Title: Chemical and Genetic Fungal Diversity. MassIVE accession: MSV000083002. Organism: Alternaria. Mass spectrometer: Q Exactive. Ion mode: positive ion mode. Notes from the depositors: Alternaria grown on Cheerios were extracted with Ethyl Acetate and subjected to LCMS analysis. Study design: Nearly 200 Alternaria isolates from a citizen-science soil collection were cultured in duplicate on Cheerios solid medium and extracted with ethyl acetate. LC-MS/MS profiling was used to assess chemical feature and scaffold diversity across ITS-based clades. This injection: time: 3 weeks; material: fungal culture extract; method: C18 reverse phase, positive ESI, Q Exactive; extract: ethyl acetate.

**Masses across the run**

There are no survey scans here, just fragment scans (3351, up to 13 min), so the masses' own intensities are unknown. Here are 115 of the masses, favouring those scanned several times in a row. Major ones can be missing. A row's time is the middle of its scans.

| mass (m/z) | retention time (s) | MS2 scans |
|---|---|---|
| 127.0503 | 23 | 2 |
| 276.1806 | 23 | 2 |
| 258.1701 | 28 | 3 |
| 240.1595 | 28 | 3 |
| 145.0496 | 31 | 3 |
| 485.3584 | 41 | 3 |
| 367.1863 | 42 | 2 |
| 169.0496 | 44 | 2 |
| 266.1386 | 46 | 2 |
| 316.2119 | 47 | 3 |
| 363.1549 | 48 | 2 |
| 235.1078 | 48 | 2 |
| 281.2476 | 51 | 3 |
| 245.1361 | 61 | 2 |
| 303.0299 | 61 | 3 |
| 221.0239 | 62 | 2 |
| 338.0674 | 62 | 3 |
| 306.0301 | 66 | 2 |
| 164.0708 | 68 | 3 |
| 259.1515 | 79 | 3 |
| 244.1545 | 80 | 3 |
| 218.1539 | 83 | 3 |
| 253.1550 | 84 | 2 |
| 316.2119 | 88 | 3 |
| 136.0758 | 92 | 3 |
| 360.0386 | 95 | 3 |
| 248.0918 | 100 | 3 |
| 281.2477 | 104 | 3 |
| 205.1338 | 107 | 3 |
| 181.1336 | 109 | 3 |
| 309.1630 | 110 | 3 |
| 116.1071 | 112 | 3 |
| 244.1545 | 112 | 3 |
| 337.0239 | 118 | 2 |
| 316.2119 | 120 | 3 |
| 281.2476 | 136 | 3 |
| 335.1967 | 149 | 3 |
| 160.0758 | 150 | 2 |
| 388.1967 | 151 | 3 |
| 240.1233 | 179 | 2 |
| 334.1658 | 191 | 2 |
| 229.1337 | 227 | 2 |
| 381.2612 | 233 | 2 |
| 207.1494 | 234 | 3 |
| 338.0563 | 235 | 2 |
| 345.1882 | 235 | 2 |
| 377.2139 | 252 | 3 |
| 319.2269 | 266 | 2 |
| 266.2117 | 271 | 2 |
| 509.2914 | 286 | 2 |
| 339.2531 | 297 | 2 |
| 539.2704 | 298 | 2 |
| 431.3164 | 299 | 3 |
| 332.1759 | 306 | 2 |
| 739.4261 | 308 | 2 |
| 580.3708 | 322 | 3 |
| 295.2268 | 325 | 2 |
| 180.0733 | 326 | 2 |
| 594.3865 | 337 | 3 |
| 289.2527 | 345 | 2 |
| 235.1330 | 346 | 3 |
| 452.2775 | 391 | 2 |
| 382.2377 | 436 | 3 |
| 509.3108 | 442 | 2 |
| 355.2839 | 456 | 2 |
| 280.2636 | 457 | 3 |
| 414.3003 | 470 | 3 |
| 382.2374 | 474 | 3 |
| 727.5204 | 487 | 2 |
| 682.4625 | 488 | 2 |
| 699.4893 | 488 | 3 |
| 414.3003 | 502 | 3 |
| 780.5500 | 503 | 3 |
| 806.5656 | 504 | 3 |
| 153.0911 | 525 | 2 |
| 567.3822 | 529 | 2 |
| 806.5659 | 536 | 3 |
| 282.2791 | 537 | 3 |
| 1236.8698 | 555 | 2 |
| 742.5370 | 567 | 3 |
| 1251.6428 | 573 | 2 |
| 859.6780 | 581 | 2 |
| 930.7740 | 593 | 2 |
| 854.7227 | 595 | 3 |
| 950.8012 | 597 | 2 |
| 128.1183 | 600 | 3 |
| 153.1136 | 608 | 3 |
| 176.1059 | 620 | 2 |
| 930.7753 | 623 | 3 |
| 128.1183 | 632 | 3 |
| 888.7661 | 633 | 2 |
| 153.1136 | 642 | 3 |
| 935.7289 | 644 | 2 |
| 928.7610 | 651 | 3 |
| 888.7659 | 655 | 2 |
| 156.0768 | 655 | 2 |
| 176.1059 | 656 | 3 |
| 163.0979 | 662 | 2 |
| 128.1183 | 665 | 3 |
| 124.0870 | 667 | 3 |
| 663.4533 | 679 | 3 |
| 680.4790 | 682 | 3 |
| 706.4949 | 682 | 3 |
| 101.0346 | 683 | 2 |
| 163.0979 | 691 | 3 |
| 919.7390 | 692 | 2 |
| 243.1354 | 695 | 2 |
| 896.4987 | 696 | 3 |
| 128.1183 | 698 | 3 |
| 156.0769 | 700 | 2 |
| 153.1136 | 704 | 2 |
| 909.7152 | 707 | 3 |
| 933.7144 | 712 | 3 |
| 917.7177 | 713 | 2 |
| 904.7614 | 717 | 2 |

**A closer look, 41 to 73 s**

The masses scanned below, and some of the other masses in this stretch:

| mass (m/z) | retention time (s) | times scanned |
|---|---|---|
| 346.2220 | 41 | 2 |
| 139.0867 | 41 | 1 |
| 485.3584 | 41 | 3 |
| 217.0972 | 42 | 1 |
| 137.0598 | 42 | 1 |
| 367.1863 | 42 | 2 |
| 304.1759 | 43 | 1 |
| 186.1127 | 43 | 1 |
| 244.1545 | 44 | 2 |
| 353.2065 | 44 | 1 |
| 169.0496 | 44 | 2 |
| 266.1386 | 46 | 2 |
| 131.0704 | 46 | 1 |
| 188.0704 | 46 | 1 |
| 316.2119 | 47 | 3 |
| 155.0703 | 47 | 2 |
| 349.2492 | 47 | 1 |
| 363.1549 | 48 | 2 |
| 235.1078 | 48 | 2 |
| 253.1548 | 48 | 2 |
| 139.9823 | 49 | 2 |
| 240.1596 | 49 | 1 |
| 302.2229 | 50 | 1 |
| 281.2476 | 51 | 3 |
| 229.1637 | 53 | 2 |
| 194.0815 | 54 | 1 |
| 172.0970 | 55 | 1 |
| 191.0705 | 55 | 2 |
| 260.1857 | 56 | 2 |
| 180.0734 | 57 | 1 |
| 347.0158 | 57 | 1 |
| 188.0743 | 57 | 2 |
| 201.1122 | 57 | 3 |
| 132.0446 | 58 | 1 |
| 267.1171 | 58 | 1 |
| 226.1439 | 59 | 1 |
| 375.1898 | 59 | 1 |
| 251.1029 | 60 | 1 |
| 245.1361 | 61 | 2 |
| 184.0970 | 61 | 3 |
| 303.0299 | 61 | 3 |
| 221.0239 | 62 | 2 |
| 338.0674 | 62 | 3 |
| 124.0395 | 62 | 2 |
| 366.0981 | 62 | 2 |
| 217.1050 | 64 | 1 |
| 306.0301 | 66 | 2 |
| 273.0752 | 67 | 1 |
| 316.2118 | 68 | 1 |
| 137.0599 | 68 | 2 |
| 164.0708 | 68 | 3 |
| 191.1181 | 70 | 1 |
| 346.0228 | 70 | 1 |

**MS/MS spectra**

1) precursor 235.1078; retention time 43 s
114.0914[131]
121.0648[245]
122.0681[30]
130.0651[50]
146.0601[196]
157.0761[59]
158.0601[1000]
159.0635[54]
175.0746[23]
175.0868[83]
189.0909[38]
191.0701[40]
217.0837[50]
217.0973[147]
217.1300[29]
Tentatively Bacilsubteramide A, CC(=O)NCCC1(O)C(=O)Nc2ccccc21 (C12H14N2O3, [M+H]+). Class: Indoles and derivatives.
Possible structures for C12H14N2O3 [M+H]+ (probability):
  0.64 Bacilsubteramide A, CC(=O)NCCC1(O)C(=O)Nc2ccccc21
  0.36 none of these
Annotated peaks:
  114.0914 = C6H12NO+
  121.0648 = C8H9O+
  130.0651 = C9H8N+
  146.0601 = C9H8NO+ (loss of C3H7NO2)
  157.0761 = C10H9N2+ (loss of C2H6O3)
  158.0601 = C10H8NO+ (loss of C2H7NO2)
  175.0868 = C10H11N2O+ (loss of C2H4O2)
  217.0973 = C12H13N2O2+ (loss of H2O)

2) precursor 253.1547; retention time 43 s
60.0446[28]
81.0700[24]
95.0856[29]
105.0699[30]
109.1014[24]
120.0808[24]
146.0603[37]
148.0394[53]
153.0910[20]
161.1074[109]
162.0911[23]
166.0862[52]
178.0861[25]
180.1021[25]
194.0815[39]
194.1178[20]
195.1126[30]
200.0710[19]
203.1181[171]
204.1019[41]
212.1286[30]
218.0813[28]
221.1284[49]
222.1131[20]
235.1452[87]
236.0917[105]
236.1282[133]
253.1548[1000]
Ion formula C13H21N2O3+; adduct and structure open.
Annotated peaks:
  60.0446 = C2H6NO+
  81.0700 = C6H9+
  95.0856 = C7H11+
  105.0699 = C8H9+
  109.1014 = C8H13+
  120.0808 = C8H10N+
  153.0910 = C9H13O2+
  161.1074 = C10H13N2+ (loss of C3H8O3)
  162.0911 = C10H12NO+ (loss of C3H9NO2)
  166.0862 = C9H12NO2+ (loss of C4H9NO)
  178.0861 = C10H12NO2+ (loss of C3H9NO)
  180.1021 = C10H14NO2+ (loss of C3H7NO)
  194.0815 = C10H12NO3+ (loss of C3H9N)
  194.1178 = C11H16NO2+ (loss of C2H5NO)
  195.1126 = C10H15N2O2+ (loss of C3H6O)
  203.1181 = C12H15N2O+
  204.1019 = C12H14NO2+
  212.1286 = C11H18NO3+ (loss of C2H3N)
  221.1284 = C12H17N2O2+ (loss of CH4O)
  222.1131 = C12H16NO3+ (loss of CH5N)
  235.1452 = C13H19N2O2+ (loss of H2O)
  236.1282 = C13H18NO3+ (loss of NH3)
  253.1548 = C13H21N2O3+ precursor

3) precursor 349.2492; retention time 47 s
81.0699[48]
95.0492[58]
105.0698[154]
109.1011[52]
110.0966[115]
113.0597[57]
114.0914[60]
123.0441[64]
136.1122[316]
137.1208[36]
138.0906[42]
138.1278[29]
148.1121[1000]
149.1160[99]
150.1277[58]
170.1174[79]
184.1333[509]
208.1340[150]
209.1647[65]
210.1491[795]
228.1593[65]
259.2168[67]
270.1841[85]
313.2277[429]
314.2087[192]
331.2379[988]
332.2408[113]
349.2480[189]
Best ion formula, uncertain: C20H33N2O3+.
Annotated peaks:
  81.0699 = C6H9+
  95.0492 = C6H7O+
  105.0698 = C8H9+
  109.1011 = C8H13+
  110.0966 = C7H12N+
  113.0597 = C6H9O2+
  114.0914 = C6H12NO+
  123.0441 = C7H7O2+
  136.1122 = C9H14N+
  138.0906 = C8H12NO+
  148.1121 = C10H14N+
  150.1277 = C10H16N+
  170.1174 = C9H16NO2+
  184.1333 = C10H18NO2+
  208.1340 = C12H18NO2+
  209.1647 = C12H21N2O+
  210.1491 = C12H20NO2+
  228.1593 = C12H22NO3+
  259.2168 = C17H27N2+ (loss of C3H6O3)
  313.2277 = C20H29N2O+ (loss of 2 H2O)
  331.2379 = C20H31N2O2+ (loss of H2O)
  349.2480 = C20H33N2O3+ precursor

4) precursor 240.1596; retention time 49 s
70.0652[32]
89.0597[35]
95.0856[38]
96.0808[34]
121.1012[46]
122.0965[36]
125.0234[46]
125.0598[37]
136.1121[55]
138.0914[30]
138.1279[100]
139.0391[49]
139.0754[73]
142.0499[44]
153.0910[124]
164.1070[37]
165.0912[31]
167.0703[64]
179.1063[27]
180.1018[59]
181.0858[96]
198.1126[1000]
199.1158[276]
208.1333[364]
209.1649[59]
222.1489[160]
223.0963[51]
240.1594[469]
Best ion formula, uncertain: C13H22NO3+.
Annotated peaks:
  121.1012 = C9H13+
  125.0234 = C6H5O3+
  136.1121 = C9H14N+
  138.1279 = C9H16N+
  139.0391 = C7H7O3+
  139.0754 = C8H11O2+
  142.0499 = C6H8NO3+ (loss of C7H14)
  153.0910 = C9H13O2+ (loss of C4H9NO)
  167.0703 = C9H11O3+ (loss of C4H11N)
  180.1018 = C10H14NO2+ (loss of C3H8O)
  181.0858 = C10H13O3+ (loss of C3H9N)
  198.1126 = C10H16NO3+ (loss of C3H6)
  208.1333 = C12H18NO2+ (loss of CH4O)
  222.1489 = C13H20NO2+ (loss of H2O)
  240.1594 = C13H22NO3+ precursor

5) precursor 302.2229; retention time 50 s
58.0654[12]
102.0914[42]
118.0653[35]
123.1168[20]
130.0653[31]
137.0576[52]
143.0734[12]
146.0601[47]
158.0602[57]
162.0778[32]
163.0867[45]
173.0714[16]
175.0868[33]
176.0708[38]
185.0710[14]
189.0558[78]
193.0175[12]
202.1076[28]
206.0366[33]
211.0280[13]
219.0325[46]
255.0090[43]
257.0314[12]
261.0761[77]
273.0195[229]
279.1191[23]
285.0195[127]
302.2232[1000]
Small ions: 130.0653 C9H8N+, 123.1168 C9H15+, 118.0653 C8H8N+, 102.0914 C5H12NO+, 58.0654 C3H8N+. No formula scored well. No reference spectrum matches.

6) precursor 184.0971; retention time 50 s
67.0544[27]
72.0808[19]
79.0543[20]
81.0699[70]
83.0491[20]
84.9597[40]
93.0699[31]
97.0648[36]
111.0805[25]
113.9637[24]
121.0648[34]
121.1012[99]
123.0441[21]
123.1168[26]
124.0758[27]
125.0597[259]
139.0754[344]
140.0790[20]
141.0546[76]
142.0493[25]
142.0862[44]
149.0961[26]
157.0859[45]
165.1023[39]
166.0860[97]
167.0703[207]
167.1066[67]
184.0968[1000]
Likely formula C9H13NO3 ([M+H]+, ion C9H14NO3+).
Possible structures for C9H13NO3 [M+H]+ (probability):
  0.20 3-Aipta, CC(=O)C1=C(O)C(C(C)C)NC1=O
  0.80 none of these
Annotated peaks:
  67.0544 = C5H7+
  72.0808 = C4H10N+
  79.0543 = C6H7+
  81.0699 = C6H9+
  83.0491 = C5H7O+
  93.0699 = C7H9+ (loss of C2H5NO3)
  97.0648 = C6H9O+ (loss of C3H5NO2)
  111.0805 = C7H11O+ (loss of C2H3NO2)
  121.0648 = C8H9O+ (loss of CH5NO2)
  123.0441 = C7H7O2+ (loss of C2H7NO)
  124.0758 = C7H10NO+ (loss of C2H4O2)
  125.0597 = C7H9O2+ (loss of C2H5NO)
  139.0754 = C8H11O2+ (loss of CH3NO)
  141.0546 = C7H9O3+ (loss of C2H5N)
  142.0493 = C6H8NO3+ (loss of C3H6)
  142.0862 = C7H12NO2+ (loss of C2H2O)
  157.0859 = C8H13O3+ (loss of HCN)
  166.0860 = C9H12NO2+ (loss of H2O)
  167.0703 = C9H11O3+ (loss of NH3)
  184.0968 = C9H14NO3+ precursor

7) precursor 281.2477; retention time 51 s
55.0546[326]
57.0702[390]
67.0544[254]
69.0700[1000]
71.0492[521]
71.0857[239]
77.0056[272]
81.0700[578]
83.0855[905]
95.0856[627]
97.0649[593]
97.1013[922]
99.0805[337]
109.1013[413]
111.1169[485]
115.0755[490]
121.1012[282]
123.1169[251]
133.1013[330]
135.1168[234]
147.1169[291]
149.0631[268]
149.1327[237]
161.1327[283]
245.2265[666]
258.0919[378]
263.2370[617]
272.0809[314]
Ion formula C18H33O2+; adduct and structure open.
Annotated peaks:
  55.0546 = C4H7+
  57.0702 = C4H9+
  67.0544 = C5H7+
  69.0700 = C5H9+
  71.0492 = C4H7O+
  71.0857 = C5H11+
  81.0700 = C6H9+
  83.0855 = C6H11+
  95.0856 = C7H11+
  97.0649 = C6H9O+
  97.1013 = C7H13+
  99.0805 = C6H11O+
  109.1013 = C8H13+
  111.1169 = C8H15+
  115.0755 = C6H11O2+
  121.1012 = C9H13+
  123.1169 = C9H15+
  133.1013 = C10H13+
  135.1168 = C10H15+
  147.1169 = C11H15+
  149.1327 = C11H17+
  245.2265 = C18H29+ (loss of 2 H2O)
  263.2370 = C18H31O+ (loss of H2O)

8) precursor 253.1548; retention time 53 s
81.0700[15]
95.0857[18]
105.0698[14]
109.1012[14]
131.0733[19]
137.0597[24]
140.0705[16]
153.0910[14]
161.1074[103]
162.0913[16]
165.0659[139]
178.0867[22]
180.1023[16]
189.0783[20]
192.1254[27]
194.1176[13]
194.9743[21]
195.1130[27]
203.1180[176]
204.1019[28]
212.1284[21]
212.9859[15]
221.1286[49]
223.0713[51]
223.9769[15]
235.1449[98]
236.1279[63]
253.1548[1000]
Ion formula C13H21N2O3+; adduct and structure open.
Annotated peaks:
  81.0700 = C6H9+
  95.0857 = C7H11+
  105.0698 = C8H9+
  109.1012 = C8H13+
  131.0733 = C9H9N+•
  137.0597 = C8H9O2+
  140.0705 = C7H10NO2+
  153.0910 = C9H13O2+
  161.1074 = C10H13N2+ (loss of C3H8O3)
  162.0913 = C10H12NO+ (loss of C3H9NO2)
  165.0659 = C8H9N2O2+ (loss of C5H12O)
  178.0867 = C10H12NO2+ (loss of C3H9NO)
  180.1023 = C10H14NO2+ (loss of C3H7NO)
  189.0783 = C11H11NO2+•
  192.1254 = C11H16N2O+•
  194.1176 = C11H16NO2+ (loss of C2H5NO)
  195.1130 = C10H15N2O2+ (loss of C3H6O)
  203.1180 = C12H15N2O+
  204.1019 = C12H14NO2+
  212.1284 = C11H18NO3+ (loss of C2H3N)
  221.1286 = C12H17N2O2+ (loss of CH4O)
  235.1449 = C13H19N2O2+ (loss of H2O)
  236.1279 = C13H18NO3+ (loss of NH3)
  253.1548 = C13H21N2O3+ precursor

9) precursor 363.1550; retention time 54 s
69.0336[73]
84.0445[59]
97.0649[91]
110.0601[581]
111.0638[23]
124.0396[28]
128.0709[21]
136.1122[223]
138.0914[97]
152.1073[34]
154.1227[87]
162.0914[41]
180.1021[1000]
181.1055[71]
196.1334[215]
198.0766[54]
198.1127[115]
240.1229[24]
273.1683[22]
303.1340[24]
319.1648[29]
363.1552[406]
Formula candidates: C18H23N2O6+ 0.78. If right, neutral C18H22N2O6, [M+H]+. Under C18H23N2O6+: assigned product ions: 198.1127 C10H16NO3+, 198.0766 C9H12NO4+, 196.1334 C11H18NO2+, 180.1021 C10H14NO2+, 162.0914 C10H12NO+, 154.1227 C9H16NO+, 138.0914 C8H12NO+, 136.1122 C9H14N+, 110.0601 C6H8NO+, 97.0649 C6H9O+, 84.0445 C4H6NO+, 69.0336 C4H5O+. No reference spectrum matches.

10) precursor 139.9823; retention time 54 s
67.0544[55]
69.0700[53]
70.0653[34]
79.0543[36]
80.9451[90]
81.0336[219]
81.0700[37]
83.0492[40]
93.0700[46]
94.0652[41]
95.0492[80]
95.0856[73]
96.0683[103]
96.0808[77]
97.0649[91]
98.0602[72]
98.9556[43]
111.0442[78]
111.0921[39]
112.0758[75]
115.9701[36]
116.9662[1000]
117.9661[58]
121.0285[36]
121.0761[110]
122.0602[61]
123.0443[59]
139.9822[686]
No formula scored well. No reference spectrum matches.

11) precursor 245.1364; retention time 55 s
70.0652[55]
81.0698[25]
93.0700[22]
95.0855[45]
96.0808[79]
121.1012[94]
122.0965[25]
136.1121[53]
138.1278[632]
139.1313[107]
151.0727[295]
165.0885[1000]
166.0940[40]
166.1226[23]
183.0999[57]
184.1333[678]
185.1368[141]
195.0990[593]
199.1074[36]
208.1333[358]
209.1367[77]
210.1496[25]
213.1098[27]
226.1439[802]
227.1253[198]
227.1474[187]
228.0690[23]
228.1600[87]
Best ion formula, uncertain: C8H17N6O3+. This scan alone may not settle the call.

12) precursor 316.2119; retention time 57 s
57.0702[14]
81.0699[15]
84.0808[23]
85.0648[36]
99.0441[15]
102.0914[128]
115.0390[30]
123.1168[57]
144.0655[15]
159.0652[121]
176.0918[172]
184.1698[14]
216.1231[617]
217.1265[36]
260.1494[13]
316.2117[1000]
Tentatively COC(=O)CCC(=O)OCCN1C(C)(C)CC(O)CC1(C)C (C16H29NO5, [M+H]+).
Possible structures for C16H29NO5 [M+H]+ (probability):
  0.65 COC(=O)CCC(=O)OCCN1C(C)(C)CC(O)CC1(C)C
  0.06 C=C(CC(=O)OC)OOCCN1C(C)(C)CC(O)CC1(C)C
  0.03 COC(=O)CCC(=O)OCCN1C(C)(C)CCC(O)C1(C)C
  0.26 none of these
Annotated peaks:
  85.0648 = C5H9O+
  102.0914 = C5H12NO+
  115.0390 = C5H7O3+
  123.1168 = C9H15+
  159.0652 = C7H11O4+
  176.0918 = C7H14NO4+
  216.1231 = C10H18NO4+
  316.2117 = C16H30NO5+ precursor

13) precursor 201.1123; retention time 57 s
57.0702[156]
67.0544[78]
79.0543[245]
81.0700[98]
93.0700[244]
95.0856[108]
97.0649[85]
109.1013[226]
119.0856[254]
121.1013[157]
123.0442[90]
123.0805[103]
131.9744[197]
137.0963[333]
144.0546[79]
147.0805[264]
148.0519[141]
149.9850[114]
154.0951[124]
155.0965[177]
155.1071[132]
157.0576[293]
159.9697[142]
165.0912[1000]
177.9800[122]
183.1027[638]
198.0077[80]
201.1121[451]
Likely formula C10H16O4 ([M+H]+, ion C10H17O4+).
Annotated peaks:
  57.0702 = C4H9+
  67.0544 = C5H7+
  79.0543 = C6H7+
  81.0700 = C6H9+
  93.0700 = C7H9+
  95.0856 = C7H11+
  97.0649 = C6H9O+
  109.1013 = C8H13+ (loss of C2H4O4)
  119.0856 = C9H11+
  121.1013 = C9H13+ (loss of CH4O4)
  123.0442 = C7H7O2+
  123.0805 = C8H11O+ (loss of C2H6O3)
  137.0963 = C9H13O+ (loss of CH2O2 + H2O)
  147.0805 = C10H11O+ (loss of 3 H2O)
  155.1071 = C9H15O2+ (loss of CH2O2)
  165.0912 = C10H13O2+ (loss of 2 H2O)
  201.1121 = C10H17O4+ precursor

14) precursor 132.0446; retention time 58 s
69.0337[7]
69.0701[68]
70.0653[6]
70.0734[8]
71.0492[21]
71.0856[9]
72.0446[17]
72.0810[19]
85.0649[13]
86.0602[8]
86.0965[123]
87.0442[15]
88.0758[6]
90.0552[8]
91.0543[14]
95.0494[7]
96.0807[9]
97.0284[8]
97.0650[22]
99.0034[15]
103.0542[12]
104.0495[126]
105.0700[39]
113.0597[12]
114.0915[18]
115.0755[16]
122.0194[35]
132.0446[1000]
Ion formula C8H6NO+; adduct and structure open. Possibly formed in the source.

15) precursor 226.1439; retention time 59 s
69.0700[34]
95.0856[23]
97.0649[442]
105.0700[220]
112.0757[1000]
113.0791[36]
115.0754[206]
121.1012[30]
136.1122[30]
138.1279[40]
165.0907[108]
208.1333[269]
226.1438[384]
Ion formula C12H20NO3+; adduct and structure open.
Annotated peaks:
  97.0649 = C6H9O+
  105.0700 = C8H9+
  112.0757 = C6H10NO+
  115.0754 = C6H11O2+
  165.0907 = C10H13O2+ (loss of C2H7NO)
  208.1333 = C12H18NO2+ (loss of H2O)
  226.1438 = C12H20NO3+ precursor

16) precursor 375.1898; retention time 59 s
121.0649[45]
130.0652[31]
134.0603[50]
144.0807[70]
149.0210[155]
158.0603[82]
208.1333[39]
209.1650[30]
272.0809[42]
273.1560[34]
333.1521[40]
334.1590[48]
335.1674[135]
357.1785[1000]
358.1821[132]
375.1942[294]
Best ion formula, uncertain: C18H28N2NaO5+. Another ion of the same compound would help confirm this.
Annotated peaks:
  121.0649 = C8H9O+
  134.0603 = C8H8NO+
  144.0807 = C10H10N+
  149.0210 = C6H6NaO3+
  158.0603 = C10H8NO+
  357.1785 = C18H26N2NaO4+ (loss of H2O)

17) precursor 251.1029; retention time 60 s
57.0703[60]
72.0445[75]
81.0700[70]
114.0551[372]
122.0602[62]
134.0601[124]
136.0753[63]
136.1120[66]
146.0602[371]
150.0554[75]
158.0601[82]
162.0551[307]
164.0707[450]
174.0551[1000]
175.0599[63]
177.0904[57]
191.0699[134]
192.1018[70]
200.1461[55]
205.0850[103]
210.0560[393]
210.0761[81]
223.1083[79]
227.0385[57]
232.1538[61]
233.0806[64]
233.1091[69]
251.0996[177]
Ion formula C12H15N2O4+; adduct and structure open.
Annotated peaks:
  57.0703 = C4H9+
  72.0445 = C3H6NO+
  81.0700 = C6H9+
  114.0551 = C5H8NO2+
  122.0602 = C7H8NO+
  134.0601 = C8H8NO+
  136.0753 = C8H10NO+
  136.1120 = C9H14N+
  146.0602 = C9H8NO+
  150.0554 = C8H8NO2+
  158.0601 = C10H8NO+ (loss of C2H7NO3)
  162.0551 = C9H8NO2+ (loss of C3H7NO2)
  164.0707 = C9H10NO2+ (loss of C3H5NO2)
  174.0551 = C10H8NO2+ (loss of C2H7NO2)
  177.0904 = C11H13O2+ (loss of CH2N2O2)
  191.0699 = C11H11O3+ (loss of CH4N2O)
  192.1018 = C11H14NO2+ (loss of CHNO2)
  210.0761 = C10H12NO4+ (loss of C2H3N)
  223.1083 = C11H15N2O3+ (loss of CO)

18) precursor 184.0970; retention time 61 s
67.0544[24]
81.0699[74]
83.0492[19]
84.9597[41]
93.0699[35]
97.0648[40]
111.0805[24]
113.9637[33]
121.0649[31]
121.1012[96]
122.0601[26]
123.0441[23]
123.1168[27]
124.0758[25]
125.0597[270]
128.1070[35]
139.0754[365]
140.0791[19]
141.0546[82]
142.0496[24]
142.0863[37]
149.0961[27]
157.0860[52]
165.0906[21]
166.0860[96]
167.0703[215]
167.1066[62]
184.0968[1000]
Likely formula C9H13NO3 ([M+H]+, ion C9H14NO3+).
Possible structures for C9H13NO3 [M+H]+ (probability):
  0.20 3-Aipta, CC(=O)C1=C(O)C(C(C)C)NC1=O
  0.80 none of these
Annotated peaks:
  67.0544 = C5H7+
  81.0699 = C6H9+
  83.0492 = C5H7O+
  93.0699 = C7H9+ (loss of C2H5NO3)
  97.0648 = C6H9O+ (loss of C3H5NO2)
  111.0805 = C7H11O+ (loss of C2H3NO2)
  121.0649 = C8H9O+ (loss of CH5NO2)
  122.0601 = C7H8NO+ (loss of C2H6O2)
  123.0441 = C7H7O2+ (loss of C2H7NO)
  124.0758 = C7H10NO+ (loss of C2H4O2)
  125.0597 = C7H9O2+ (loss of C2H5NO)
  128.1070 = C7H14NO+ (loss of C2O2)
  139.0754 = C8H11O2+ (loss of CH3NO)
  141.0546 = C7H9O3+ (loss of C2H5N)
  142.0496 = C6H8NO3+ (loss of C3H6)
  142.0863 = C7H12NO2+ (loss of C2H2O)
  157.0860 = C8H13O3+ (loss of HCN)
  166.0860 = C9H12NO2+ (loss of H2O)
  167.0703 = C9H11O3+ (loss of NH3)
  184.0968 = C9H14NO3+ precursor

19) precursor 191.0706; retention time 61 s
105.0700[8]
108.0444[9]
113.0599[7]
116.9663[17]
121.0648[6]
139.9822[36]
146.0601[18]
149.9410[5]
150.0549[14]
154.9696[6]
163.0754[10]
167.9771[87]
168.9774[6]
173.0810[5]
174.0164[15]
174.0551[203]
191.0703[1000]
Best ion formula, uncertain: C11H11O3+. This scan alone may not settle the call.

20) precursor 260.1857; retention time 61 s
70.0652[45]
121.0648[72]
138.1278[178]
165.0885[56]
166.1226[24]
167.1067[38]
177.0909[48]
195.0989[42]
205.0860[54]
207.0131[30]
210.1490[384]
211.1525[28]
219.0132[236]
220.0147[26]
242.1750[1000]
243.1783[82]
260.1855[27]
Ion formula C13H26NO4+; adduct and structure open.
Annotated peaks:
  70.0652 = C4H8N+
  121.0648 = C8H9O+
  138.1278 = C9H16N+
  210.1490 = C12H20NO2+
  242.1750 = C13H24NO3+ (loss of H2O)
  260.1855 = C13H26NO4+ precursor

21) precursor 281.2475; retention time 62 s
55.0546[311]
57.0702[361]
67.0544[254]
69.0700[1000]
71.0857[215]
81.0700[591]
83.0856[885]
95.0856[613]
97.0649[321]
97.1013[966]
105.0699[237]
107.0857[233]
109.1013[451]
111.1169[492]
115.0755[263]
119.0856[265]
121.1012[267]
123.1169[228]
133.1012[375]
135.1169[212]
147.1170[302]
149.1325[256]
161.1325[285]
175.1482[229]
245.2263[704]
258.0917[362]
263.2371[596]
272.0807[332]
Ion formula C18H33O2+; adduct and structure open.
Annotated peaks:
  55.0546 = C4H7+
  57.0702 = C4H9+
  67.0544 = C5H7+
  69.0700 = C5H9+
  71.0857 = C5H11+
  81.0700 = C6H9+
  83.0856 = C6H11+
  95.0856 = C7H11+
  97.0649 = C6H9O+
  97.1013 = C7H13+
  105.0699 = C8H9+
  107.0857 = C8H11+
  109.1013 = C8H13+
  111.1169 = C8H15+
  115.0755 = C6H11O2+
  119.0856 = C9H11+
  121.1012 = C9H13+
  123.1169 = C9H15+
  133.1012 = C10H13+
  135.1169 = C10H15+
  147.1170 = C11H15+
  149.1325 = C11H17+
  245.2263 = C18H29+ (loss of 2 H2O)
  263.2371 = C18H31O+ (loss of H2O)

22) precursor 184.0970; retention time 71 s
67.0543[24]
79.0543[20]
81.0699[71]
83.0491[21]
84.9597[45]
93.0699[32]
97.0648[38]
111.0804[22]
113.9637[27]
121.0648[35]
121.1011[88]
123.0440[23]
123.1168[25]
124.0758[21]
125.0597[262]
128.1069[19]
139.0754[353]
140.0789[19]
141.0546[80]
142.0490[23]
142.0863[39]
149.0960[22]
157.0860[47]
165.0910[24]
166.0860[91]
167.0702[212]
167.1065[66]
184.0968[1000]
Likely formula C9H13NO3 ([M+H]+, ion C9H14NO3+).
Possible structures for C9H13NO3 [M+H]+ (probability):
  0.20 3-Aipta, CC(=O)C1=C(O)C(C(C)C)NC1=O
  0.80 none of these
Annotated peaks:
  67.0543 = C5H7+
  79.0543 = C6H7+
  81.0699 = C6H9+
  83.0491 = C5H7O+
  93.0699 = C7H9+ (loss of C2H5NO3)
  97.0648 = C6H9O+ (loss of C3H5NO2)
  111.0804 = C7H11O+ (loss of C2H3NO2)
  121.0648 = C8H9O+ (loss of CH5NO2)
  123.0440 = C7H7O2+ (loss of C2H7NO)
  124.0758 = C7H10NO+ (loss of C2H4O2)
  125.0597 = C7H9O2+ (loss of C2H5NO)
  128.1069 = C7H14NO+ (loss of C2O2)
  139.0754 = C8H11O2+ (loss of CH3NO)
  141.0546 = C7H9O3+ (loss of C2H5N)
  142.0490 = C6H8NO3+ (loss of C3H6)
  142.0863 = C7H12NO2+ (loss of C2H2O)
  157.0860 = C8H13O3+ (loss of HCN)
  166.0860 = C9H12NO2+ (loss of H2O)
  167.0702 = C9H11O3+ (loss of NH3)
  184.0968 = C9H14NO3+ precursor

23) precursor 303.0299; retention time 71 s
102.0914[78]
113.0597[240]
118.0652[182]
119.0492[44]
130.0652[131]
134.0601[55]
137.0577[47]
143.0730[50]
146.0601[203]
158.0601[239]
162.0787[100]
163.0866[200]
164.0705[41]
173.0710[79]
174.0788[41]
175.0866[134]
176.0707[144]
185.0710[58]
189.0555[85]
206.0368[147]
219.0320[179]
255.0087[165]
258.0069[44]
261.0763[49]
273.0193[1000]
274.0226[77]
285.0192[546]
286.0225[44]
Likely formula C12H12Cl2N2O3 ([M+H]+, ion C12H13Cl2N2O3+).
Annotated peaks:
  113.0597 = C6H9O2+
  118.0652 = C8H8N+
  119.0492 = C8H7O+
  130.0652 = C9H8N+
  134.0601 = C8H8NO+
  146.0601 = C9H8NO+
  158.0601 = C10H8NO+
  163.0866 = C9H11N2O+
  164.0705 = C9H10NO2+
  173.0710 = C10H9N2O+
  175.0866 = C10H11N2O+
  176.0707 = C10H10NO2+
  185.0710 = C11H9N2O+
  189.0555 = C11H9O3+
  206.0368 = C11H9ClNO+ (loss of CH4ClNO2)
  219.0320 = C11H8ClN2O+
  255.0087 = C11H9Cl2N2O+ (loss of CH4O2)
  273.0193 = C11H11Cl2N2O2+ (loss of CH2O)
  285.0192 = C12H11Cl2N2O2+ (loss of H2O)

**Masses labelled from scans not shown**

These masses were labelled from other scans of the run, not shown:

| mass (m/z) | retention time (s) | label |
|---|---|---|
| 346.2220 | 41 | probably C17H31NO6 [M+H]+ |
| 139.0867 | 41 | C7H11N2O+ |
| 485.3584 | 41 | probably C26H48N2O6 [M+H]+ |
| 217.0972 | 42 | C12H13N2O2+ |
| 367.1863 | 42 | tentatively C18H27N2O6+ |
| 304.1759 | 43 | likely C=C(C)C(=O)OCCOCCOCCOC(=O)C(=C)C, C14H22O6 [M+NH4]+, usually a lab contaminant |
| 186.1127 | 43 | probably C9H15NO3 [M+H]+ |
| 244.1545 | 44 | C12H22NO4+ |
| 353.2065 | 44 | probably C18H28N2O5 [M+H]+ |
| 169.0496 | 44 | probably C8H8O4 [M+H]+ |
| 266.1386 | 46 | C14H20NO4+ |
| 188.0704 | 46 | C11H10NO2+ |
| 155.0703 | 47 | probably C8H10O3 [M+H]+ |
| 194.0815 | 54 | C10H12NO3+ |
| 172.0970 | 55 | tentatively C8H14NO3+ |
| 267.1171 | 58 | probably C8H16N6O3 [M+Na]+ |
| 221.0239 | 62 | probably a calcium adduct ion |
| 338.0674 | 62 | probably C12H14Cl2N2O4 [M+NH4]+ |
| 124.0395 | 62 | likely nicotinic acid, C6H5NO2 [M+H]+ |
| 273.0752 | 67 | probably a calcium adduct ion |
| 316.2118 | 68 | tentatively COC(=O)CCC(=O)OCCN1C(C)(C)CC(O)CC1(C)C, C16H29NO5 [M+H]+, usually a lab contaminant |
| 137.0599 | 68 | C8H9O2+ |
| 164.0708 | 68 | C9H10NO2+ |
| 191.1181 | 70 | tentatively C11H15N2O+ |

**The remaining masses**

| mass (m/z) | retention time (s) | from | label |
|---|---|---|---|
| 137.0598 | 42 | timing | probably [M+H-H2O]+ of the molecule that gives 155.0703 (C8H10O3) |
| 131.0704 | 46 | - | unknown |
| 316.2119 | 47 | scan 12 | tentatively COC(=O)CCC(=O)OCCN1C(C)(C)CC(O)CC1(C)C, C16H29NO5 [M+H]+, usually a lab contaminant |
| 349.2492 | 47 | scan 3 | tentatively C20H33N2O3+ |
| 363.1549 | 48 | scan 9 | unknown |
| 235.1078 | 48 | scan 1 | tentatively Bacilsubteramide A, C12H14N2O3 [M+H]+ |
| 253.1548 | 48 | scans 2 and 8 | C13H21N2O3+ |
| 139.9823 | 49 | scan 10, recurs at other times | unknown (perhaps background, or a peak's tail) |
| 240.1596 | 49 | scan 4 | tentatively C13H22NO3+ |
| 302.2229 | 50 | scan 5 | unknown |
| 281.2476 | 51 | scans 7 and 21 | C18H33O2+ |
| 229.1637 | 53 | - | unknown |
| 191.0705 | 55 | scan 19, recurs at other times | tentatively C11H11O3+ (perhaps background, or a peak's tail) |
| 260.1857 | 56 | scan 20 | C13H26NO4+ |
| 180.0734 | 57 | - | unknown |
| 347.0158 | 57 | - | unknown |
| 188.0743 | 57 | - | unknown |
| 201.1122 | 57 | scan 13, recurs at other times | probably C10H16O4 [M+H]+ (perhaps background, or a peak's tail) |
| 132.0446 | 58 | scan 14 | probably C8H6NO+ |
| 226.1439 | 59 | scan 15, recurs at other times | C12H20NO3+ (perhaps background, or a peak's tail) |
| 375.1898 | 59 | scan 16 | tentatively C18H28N2NaO5+ |
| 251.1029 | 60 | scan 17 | C12H15N2O4+ |
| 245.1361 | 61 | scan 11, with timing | probably [M+H]+ of the molecule that gives 267.1171 (C8H16N6O3) |
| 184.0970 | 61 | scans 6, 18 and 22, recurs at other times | probably C9H13NO3 [M+H]+ (perhaps background, or a peak's tail) |
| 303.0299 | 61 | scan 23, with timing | probably [M+H-H2O]+ of the molecule that gives 338.0674 (C12H14Cl2N2O4) |
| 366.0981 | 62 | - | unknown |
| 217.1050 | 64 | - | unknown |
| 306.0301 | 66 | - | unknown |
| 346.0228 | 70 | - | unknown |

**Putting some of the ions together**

- At 47 s, 2 masses probably come from one molecule, C8H10O3: 155.0703 [M+H]+ and 137.0598 [M+H-H2O]+.
- At 58 s, 2 masses probably come from one molecule, C8H16N6O3: 267.1171 [M+Na]+ and 245.1361 [M+H]+.
- At 62 s, 2 masses probably come from one molecule, C12H14Cl2N2O4: 338.0674 [M+NH4]+ and 303.0299 [M+H-H2O]+.